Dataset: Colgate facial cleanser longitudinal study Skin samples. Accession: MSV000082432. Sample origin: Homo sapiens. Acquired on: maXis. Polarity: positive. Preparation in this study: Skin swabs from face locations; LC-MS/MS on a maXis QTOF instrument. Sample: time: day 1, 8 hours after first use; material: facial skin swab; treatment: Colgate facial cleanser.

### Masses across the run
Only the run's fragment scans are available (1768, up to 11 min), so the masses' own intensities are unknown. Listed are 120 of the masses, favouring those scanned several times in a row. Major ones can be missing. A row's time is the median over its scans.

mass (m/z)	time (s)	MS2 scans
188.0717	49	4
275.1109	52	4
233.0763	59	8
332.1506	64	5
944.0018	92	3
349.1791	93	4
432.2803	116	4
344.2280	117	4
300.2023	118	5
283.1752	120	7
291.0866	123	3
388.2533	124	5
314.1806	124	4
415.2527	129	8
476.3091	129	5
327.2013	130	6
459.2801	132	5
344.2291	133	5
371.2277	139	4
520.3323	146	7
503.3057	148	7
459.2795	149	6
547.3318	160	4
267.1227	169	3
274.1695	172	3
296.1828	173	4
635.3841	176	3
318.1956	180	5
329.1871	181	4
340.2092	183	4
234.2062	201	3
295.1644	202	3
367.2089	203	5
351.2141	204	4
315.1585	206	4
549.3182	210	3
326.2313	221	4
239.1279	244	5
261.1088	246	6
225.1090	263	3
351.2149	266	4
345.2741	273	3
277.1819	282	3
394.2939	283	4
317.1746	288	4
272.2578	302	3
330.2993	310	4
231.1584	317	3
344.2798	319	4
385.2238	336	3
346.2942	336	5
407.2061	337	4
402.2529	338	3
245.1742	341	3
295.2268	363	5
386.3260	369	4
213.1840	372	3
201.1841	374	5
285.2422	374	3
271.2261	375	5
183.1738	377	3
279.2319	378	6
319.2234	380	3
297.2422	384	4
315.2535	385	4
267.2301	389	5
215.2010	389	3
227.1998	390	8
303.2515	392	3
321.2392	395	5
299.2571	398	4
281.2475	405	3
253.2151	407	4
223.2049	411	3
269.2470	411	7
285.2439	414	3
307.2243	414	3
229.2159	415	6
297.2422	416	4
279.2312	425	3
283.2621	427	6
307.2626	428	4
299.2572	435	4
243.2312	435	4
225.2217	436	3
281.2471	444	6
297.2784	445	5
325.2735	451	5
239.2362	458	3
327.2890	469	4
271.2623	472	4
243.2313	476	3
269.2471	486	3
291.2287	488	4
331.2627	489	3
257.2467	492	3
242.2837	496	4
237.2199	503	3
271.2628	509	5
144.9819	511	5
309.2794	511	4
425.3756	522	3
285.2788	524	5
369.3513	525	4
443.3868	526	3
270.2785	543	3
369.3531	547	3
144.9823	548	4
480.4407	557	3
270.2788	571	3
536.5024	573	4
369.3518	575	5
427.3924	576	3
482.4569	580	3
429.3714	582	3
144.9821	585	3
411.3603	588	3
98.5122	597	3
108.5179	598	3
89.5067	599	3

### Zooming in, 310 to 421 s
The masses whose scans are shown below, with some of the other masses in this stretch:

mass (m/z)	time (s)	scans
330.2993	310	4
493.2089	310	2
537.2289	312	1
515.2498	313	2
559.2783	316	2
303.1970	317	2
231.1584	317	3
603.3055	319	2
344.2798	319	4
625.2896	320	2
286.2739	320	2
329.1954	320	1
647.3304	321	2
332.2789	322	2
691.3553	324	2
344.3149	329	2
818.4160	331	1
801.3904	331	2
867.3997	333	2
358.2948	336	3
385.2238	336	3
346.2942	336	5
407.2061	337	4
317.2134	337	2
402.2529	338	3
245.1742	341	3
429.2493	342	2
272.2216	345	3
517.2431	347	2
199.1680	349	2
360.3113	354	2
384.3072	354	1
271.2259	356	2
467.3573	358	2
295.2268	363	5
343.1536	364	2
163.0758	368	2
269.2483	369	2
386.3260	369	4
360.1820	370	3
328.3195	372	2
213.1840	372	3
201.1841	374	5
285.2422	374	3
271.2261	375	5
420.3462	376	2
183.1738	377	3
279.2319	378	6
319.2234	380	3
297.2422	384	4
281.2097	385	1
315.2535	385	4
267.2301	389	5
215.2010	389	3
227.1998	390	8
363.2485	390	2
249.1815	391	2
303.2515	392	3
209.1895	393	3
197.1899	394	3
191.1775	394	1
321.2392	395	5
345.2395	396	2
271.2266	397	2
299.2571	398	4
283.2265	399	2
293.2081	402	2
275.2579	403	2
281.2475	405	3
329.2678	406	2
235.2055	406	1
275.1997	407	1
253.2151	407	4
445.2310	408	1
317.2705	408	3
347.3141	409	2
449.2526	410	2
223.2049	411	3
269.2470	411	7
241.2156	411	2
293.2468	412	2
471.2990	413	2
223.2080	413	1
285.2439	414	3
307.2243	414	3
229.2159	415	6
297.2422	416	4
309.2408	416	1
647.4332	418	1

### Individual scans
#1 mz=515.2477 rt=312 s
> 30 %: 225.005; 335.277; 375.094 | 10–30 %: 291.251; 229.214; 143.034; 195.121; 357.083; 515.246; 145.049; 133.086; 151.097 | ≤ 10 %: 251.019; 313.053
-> Likely formula C22H42O11S ([M+H]+, ion C22H43O11S+). Class: Fatty Acyls.
Ranked candidates for C22H42O11S [M+H]+:
  0.07 CCCCCCCCCCOCCOCCOCCOCCOC(=O)CC(C(=O)O)S(=O)(=O)O (in silico)
  0.05 CCCCCCCCCCOCCOCCOCCOCCOC(=O)C(CC(=O)O)S(=O)(=O)O (in silico)
  0.88 something else
Fragment ions:
  515.246: C22H43O11S+ (precursor)
  375.094: C12H23O11S+
  357.083: C12H21O10S+
  335.277: C18H39O5+
  291.251: C16H35O4+
  229.214: C14H29O2+
  225.005: C6H9O7S+
  151.097: C6H15O4+
  145.049: C6H9O4+
  143.034: C6H7O4+
  133.086: C6H13O3+

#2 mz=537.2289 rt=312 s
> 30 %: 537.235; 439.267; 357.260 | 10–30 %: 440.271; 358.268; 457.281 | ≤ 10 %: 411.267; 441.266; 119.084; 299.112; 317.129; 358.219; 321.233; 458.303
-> Elutes with scan 1, and the two masses fit one molecule, C22H42O11S, as [M+H]+ there and [M+Na]+ here. So this ion is probably C22H42NaO11S+.
Ranked candidates for C22H42O11S [M+Na]+:
  0.10 CCCCCCCCCCOCCOCCOCCOCCOC(=O)CC(C(=O)O)S(=O)(=O)O (in silico)
  0.06 CCCCCCCCCCOCCOCCOCCOCCOC(=O)C(CC(=O)O)S(=O)(=O)O (in silico)
  0.04 O=C(CC(C(=O)O)S(=O)(=O)O)OCCCCCCCCCCCCOCCOCCOCCO
  0.80 something else
Fragment ions:
  537.235: C22H42NaO11S+ (precursor)
  441.266: C20H41O10+
  439.267: C22H40NaO7+

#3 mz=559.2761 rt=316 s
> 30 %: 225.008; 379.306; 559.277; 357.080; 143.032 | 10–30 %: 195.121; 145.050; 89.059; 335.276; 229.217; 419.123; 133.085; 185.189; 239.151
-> Likely formula C24H46O12S ([M+H]+, ion C24H47O12S+).
Ranked candidates for C24H46O12S [M+H]+:
  0.10 CCCCCCCCCCOCCOCCOCCOCCOCCOC(=O)CC(C(=O)O)S(=O)(=O)O (in silico)
  0.04 CCCCCCCCCCOCCOCCOCCOCCOCCOC(=O)C(CC(=O)O)S(=O)(=O)O (in silico)
  0.86 something else
Fragment ions:
  559.277: C24H47O12S+ (precursor)
  419.123: C14H27O12S+
  379.306: C20H43O6+
  229.217: C14H29O2+
  225.008: C6H9O7S+
  185.189: C12H25O+
  145.050: C6H9O4+
  133.085: C6H13O3+
  89.059: C4H9O2+

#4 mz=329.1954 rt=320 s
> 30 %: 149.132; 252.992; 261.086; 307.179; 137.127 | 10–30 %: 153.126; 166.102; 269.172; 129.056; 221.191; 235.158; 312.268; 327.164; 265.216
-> Neutral losses: C6H12O6 to 149.132. No confident formula. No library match.

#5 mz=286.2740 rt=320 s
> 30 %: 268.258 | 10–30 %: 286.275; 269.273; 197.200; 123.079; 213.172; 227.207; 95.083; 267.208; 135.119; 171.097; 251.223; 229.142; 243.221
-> Ion formula probably C17H36NO2+. Some main peaks are unassigned, so the spectrum may be mixed.

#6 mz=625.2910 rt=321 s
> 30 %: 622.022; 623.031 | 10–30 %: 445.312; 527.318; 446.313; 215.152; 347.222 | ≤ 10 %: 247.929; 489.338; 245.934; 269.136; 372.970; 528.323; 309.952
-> Ion formula probably C29H42N6NaO8+. This spectrum alone may not be enough to confirm it. Some main peaks are unassigned, so the spectrum may be mixed.

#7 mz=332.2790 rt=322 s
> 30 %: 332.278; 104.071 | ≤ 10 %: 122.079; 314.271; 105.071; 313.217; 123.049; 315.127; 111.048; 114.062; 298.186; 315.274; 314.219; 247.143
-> Ion formula probably C18H38NO4+. This scan alone may not settle the call.
Fragment ions:
  332.278: C18H38NO4+ (precursor)
  104.071: C4H10NO2+

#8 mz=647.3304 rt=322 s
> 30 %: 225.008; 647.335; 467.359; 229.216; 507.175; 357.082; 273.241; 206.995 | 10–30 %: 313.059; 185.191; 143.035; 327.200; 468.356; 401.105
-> No confident formula. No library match.

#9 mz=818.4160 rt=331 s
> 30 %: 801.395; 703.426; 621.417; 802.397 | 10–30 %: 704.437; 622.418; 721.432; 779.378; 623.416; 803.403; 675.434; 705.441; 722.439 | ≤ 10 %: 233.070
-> Ion formula probably C39H64NO17+. This ion alone may not settle the call.
Fragment ions:
  801.395: C39H61O17+
  703.426: C36H63O13+
  623.416: C35H59O9+

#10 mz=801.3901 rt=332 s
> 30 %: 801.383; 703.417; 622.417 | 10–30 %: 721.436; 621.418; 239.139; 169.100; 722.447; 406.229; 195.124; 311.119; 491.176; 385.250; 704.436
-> Ion formula probably C39H61O17+. This ion alone may not settle the call.

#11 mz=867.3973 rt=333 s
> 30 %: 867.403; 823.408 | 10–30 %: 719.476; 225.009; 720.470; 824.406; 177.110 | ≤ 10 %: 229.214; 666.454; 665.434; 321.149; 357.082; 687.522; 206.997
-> Neutral losses: CO2 to 823.408. No confident formula. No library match.

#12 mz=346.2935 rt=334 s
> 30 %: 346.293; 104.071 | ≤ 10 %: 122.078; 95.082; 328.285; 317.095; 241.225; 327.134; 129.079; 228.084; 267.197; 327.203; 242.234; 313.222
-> The ion is C19H40NO4+.
Fragment ions:
  346.293: C19H40NO4+ (precursor)
  328.285: C19H38NO3+
  104.071: C4H10NO2+

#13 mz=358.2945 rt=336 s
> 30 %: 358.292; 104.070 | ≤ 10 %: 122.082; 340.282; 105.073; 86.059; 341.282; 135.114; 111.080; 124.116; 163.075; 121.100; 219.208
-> The ion is C20H40NO4+. Class: Fatty Acyls.
Fragment ions:
  358.292: C20H40NO4+ (precursor)
  340.282: C20H38NO3+
  122.082: C4H12NO3+
  104.070: C4H10NO2+

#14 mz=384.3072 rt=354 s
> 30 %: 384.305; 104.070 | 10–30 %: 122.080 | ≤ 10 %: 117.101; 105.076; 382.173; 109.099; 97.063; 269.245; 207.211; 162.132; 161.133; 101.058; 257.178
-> Low-mass fragments fit 161.133 C12H17+, 122.080 C4H12NO3+, 104.070 C4H10NO2+. Ranked ion formulas (unconfirmed): C22H42NO4+, score 0.20. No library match.

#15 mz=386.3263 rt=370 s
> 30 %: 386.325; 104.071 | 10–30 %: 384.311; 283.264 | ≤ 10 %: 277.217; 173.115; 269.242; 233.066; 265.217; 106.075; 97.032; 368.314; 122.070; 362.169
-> The ion is C22H44NO4+.
Fragment ions:
  386.325: C22H44NO4+ (precursor)
  368.314: C22H42NO3+
  283.264: C18H35O2+
  104.071: C4H10NO2+

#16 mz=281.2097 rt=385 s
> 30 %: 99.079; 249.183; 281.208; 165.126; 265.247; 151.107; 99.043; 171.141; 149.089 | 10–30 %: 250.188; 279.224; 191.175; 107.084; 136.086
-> Neutral losses: CH4O to 249.183. No confident formula. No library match.

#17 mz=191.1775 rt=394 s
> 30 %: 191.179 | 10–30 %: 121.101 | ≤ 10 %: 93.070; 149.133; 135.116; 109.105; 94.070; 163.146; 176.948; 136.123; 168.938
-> The ion is C14H23+. Possibly formed in the source.
Fragment ions:
  191.179: C14H23+ (precursor)
  149.133: C11H17+
  135.116: C10H15+
  121.101: C9H13+
  93.070: C7H9+

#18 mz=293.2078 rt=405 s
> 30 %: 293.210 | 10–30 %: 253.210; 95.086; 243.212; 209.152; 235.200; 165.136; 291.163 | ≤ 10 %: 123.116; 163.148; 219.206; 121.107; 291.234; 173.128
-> Low-mass fragments fit 123.116 C9H15+, 95.086 C7H11+. No confident formula. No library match.

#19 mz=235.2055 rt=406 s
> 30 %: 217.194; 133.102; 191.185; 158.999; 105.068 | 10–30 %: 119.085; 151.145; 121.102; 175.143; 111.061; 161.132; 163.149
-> Neutral losses: H2O to 217.194. Low-mass fragments fit 163.149 C12H19+, 133.102 C10H13+, 121.102 C9H13+, 119.085 C9H11+. No confident formula. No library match.

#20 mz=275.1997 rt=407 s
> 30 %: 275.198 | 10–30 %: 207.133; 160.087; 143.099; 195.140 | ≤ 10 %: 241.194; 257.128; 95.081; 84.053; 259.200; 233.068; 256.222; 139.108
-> The ion is C18H27O2+. This scan alone may not settle the call.

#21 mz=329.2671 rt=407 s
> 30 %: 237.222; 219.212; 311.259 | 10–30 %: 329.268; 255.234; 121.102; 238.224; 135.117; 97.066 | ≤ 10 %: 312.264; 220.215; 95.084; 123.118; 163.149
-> Likely the lipid MG 16:1 (C19H36O4, [M+H]+).
Fragment ions:
  329.268: C19H37O4+ (precursor)
  311.259: C19H35O3+
  237.222: C16H29O+
  219.212: C16H27+
  163.149: C12H19+
  135.117: C10H15+
  123.118: C9H15+
  121.102: C9H13+
  97.066: C6H9O+
  95.084: C7H11+

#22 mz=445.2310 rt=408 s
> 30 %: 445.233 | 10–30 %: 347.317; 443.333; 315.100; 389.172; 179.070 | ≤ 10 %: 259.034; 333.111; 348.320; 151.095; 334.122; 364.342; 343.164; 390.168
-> Ion formula probably C20H39NaO7P+. This scan alone may not settle the call.

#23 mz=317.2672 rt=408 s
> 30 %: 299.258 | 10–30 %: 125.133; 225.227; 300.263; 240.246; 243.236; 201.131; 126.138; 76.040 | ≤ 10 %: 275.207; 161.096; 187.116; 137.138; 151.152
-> Tentatively the lipid MG 15:0 (C18H36O4, [M+H]+).
Fragment ions:
  299.258: C18H35O3+
  125.133: C9H17+

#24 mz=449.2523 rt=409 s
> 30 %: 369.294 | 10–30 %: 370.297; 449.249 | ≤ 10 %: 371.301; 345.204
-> Likely 2-[2-(2-tetradecoxyethoxy)ethoxy]ethyl hydrogen sulfate, CCCCCCCCCCCCCCOCCOCCOCCOS(=O)(=O)O or a close isomer (C20H42O7S, [M+Na]+). Class: Organic sulfuric acids and derivatives.
Fragment ions:
  449.249: C20H42NaO7S+ (precursor)
  369.294: C20H42NaO4+

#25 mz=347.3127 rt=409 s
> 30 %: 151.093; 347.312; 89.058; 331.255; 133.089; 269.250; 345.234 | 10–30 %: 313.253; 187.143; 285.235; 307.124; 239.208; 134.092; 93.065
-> Ion formula probably C20H43O4+. Some main peaks are unassigned, so the spectrum may be mixed.

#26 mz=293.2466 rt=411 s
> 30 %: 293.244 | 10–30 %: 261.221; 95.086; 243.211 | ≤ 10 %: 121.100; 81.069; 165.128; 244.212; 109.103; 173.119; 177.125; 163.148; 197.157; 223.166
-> Neutral losses: CH4O to 261.221. Ranked ion formulas (unconfirmed): C19H33O2+, score 0.67. Top candidate: [M+H]+ of C19H32O2. If C19H33O2+: peaks explained: 261.221 C18H29O+, 243.211 C18H27+, 165.128 C11H17O+, 163.148 C12H19+, 121.100 C9H13+, 95.086 C7H11+, 81.069 C6H9+. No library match.

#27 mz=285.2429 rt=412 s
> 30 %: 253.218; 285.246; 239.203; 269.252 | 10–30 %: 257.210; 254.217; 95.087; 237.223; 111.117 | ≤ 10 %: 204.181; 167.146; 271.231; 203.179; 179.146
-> Ion formula probably C17H33O3+.

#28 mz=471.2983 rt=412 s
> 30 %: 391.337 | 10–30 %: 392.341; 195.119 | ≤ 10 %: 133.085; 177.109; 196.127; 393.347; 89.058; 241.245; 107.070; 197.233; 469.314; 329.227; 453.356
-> Ion formula probably C22H47O8S+. This ion alone may not settle the call. Some main peaks are unassigned, so the spectrum may be mixed.

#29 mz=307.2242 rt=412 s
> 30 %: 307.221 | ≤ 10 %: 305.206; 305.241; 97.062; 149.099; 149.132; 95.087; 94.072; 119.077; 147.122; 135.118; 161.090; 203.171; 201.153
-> No confident formula. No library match.

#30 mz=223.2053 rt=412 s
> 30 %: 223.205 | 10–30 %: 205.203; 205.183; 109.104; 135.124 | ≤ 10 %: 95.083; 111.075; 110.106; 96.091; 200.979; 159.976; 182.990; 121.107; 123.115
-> Ion formula probably C15H27O+.

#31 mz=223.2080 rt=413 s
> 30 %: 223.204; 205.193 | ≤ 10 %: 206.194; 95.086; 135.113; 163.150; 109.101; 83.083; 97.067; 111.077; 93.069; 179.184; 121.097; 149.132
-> Low-mass fragments fit 95.086 C7H11+. No confident formula. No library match.

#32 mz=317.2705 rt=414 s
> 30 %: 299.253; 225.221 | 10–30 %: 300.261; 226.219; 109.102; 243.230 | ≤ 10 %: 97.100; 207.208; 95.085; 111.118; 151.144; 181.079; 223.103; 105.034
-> The ion is C18H37O4+. This scan alone may not settle the call. Some main peaks are unassigned, so the spectrum may be mixed.

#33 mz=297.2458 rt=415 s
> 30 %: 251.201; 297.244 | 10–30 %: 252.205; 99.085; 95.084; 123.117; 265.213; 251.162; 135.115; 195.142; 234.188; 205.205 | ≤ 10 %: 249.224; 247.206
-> No confident formula. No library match.

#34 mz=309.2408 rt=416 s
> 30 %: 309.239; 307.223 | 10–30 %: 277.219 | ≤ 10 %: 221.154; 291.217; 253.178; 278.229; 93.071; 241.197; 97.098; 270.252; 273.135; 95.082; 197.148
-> Low-mass fragments fit 93.071 C7H9+. No confident formula. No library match.

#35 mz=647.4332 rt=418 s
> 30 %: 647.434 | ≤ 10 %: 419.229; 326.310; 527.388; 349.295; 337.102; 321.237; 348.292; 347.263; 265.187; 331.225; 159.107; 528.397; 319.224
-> The ion is C32H64NaO11+. This ion alone may not settle the call.

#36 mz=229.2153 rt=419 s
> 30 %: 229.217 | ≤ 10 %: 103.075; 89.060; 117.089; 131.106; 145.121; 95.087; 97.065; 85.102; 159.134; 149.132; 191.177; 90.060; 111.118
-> Likely the lipid FA 14:0 (C14H28O2, [M+H]+).
Fragment ions:
  229.217: C14H29O2+ (precursor)
  149.132: C11H17+
  145.121: C8H17O2+
  131.106: C7H15O2+
  103.075: C5H11O2+
  97.065: C6H9O+
  85.102: C6H13+

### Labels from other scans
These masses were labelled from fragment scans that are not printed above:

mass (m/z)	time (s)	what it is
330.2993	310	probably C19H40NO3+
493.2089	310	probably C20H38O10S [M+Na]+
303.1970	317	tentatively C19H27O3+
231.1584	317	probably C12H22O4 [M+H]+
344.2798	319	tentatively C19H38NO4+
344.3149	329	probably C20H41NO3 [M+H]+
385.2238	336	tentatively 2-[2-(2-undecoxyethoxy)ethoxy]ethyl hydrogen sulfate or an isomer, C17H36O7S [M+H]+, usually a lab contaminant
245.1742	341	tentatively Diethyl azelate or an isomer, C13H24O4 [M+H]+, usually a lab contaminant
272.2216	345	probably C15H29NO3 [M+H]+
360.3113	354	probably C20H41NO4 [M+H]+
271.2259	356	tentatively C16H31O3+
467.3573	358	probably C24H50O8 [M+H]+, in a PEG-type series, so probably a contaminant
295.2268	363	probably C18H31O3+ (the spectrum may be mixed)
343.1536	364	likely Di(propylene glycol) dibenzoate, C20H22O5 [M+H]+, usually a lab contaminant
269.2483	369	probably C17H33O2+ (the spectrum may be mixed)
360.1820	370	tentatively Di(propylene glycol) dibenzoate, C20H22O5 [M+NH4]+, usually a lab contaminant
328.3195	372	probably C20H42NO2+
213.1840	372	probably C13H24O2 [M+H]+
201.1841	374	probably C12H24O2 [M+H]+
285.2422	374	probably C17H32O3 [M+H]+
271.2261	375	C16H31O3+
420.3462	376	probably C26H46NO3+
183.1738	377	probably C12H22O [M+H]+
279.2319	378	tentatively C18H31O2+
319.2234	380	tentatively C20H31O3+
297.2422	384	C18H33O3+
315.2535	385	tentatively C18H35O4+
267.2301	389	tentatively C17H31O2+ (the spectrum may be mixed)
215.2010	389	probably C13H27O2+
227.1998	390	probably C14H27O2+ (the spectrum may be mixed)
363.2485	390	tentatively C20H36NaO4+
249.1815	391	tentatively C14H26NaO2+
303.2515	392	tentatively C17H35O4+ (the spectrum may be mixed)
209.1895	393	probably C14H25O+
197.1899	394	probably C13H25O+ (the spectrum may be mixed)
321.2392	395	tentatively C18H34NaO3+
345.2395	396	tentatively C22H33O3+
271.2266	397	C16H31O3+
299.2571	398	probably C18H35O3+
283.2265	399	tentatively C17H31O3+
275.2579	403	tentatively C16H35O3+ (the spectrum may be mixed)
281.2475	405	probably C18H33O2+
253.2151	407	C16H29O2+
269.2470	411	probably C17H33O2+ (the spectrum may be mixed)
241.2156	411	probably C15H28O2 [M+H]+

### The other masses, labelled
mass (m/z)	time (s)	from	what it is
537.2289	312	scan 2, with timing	probably [M+Na]+ of the molecule that gives 515.2498 (C22H42O11S), in a PEG-type series, so probably a contaminant
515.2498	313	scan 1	probably C22H42O11S [M+H]+, in a PEG-type series, so probably a contaminant
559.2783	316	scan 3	probably C24H46O12S [M+H]+, in a PEG-type series, so probably a contaminant
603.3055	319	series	likely an ethoxylated polymer, in a series with steps of C2H4O
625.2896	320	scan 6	tentatively C29H42N6NaO8+ (the spectrum may be mixed)
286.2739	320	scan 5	tentatively C17H36NO2+ (the spectrum may be mixed)
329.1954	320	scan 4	unassigned
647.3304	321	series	likely an ethoxylated polymer, in a series with steps of C2H4O
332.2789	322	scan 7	tentatively C18H38NO4+
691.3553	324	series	likely an ethoxylated polymer, in a series with steps of C2H4O
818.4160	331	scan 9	tentatively C39H64NO17+
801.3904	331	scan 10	tentatively C39H61O17+
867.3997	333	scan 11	unassigned
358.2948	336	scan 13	C20H40NO4+
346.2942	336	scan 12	C19H40NO4+
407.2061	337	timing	probably [M+Na]+ of the molecule that gives 385.2238 (C17H36O7S), usually a lab contaminant
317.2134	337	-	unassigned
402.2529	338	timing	probably [M+NH4]+ of the molecule that gives 385.2238 (C17H36O7S), usually a lab contaminant
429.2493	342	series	likely an ethoxylated polymer, in a series with steps of C2H4O
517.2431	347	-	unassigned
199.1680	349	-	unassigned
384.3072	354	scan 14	unassigned
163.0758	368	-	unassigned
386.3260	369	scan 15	C22H44NO4+
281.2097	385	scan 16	unassigned
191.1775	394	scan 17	C14H23+
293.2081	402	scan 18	unassigned
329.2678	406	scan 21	likely MG 16:1, C19H36O4 [M+H]+
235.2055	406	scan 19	unassigned
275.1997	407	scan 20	probably C18H27O2+
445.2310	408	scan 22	tentatively C20H39NaO7P+
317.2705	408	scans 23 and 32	tentatively MG 15:0, C18H36O4 [M+H]+
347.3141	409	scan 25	tentatively C20H43O4+ (the spectrum may be mixed)
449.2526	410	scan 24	likely 2-[2-(2-tetradecoxyethoxy)ethoxy]ethyl hydrogen sulfate or an isomer, C20H42O7S [M+Na]+, usually a lab contaminant
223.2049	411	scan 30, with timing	probably [M+H-H2O]+ of the molecule that gives 241.2156 (C15H28O2)
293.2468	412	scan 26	unassigned
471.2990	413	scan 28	tentatively C22H47O8S+ (the spectrum may be mixed)
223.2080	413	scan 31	unassigned
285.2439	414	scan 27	tentatively C17H33O3+
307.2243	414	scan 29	unassigned
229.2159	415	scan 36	likely FA 14:0, C14H28O2 [M+H]+
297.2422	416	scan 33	unassigned
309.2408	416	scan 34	unassigned
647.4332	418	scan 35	probably C32H64NaO11+

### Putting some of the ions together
- At 313 s, 2 masses probably come from one molecule, C22H42O11S, in a PEG-type series, so probably a contaminant: 515.2498 [M+H]+ and 537.2289 [M+Na]+.
- At 336 s, 3 masses probably come from one molecule, tentatively 2-[2-(2-undecoxyethoxy)ethoxy]ethyl hydrogen sulfate or an isomer (C17H36O7S), usually a lab contaminant: 385.2238 [M+H]+, 407.2061 [M+Na]+ and 402.2529 [M+NH4]+.
- At 411 s, 2 masses probably come from one molecule, C15H28O2: 241.2156 [M+H]+ and 223.2049 [M+H-H2O]+.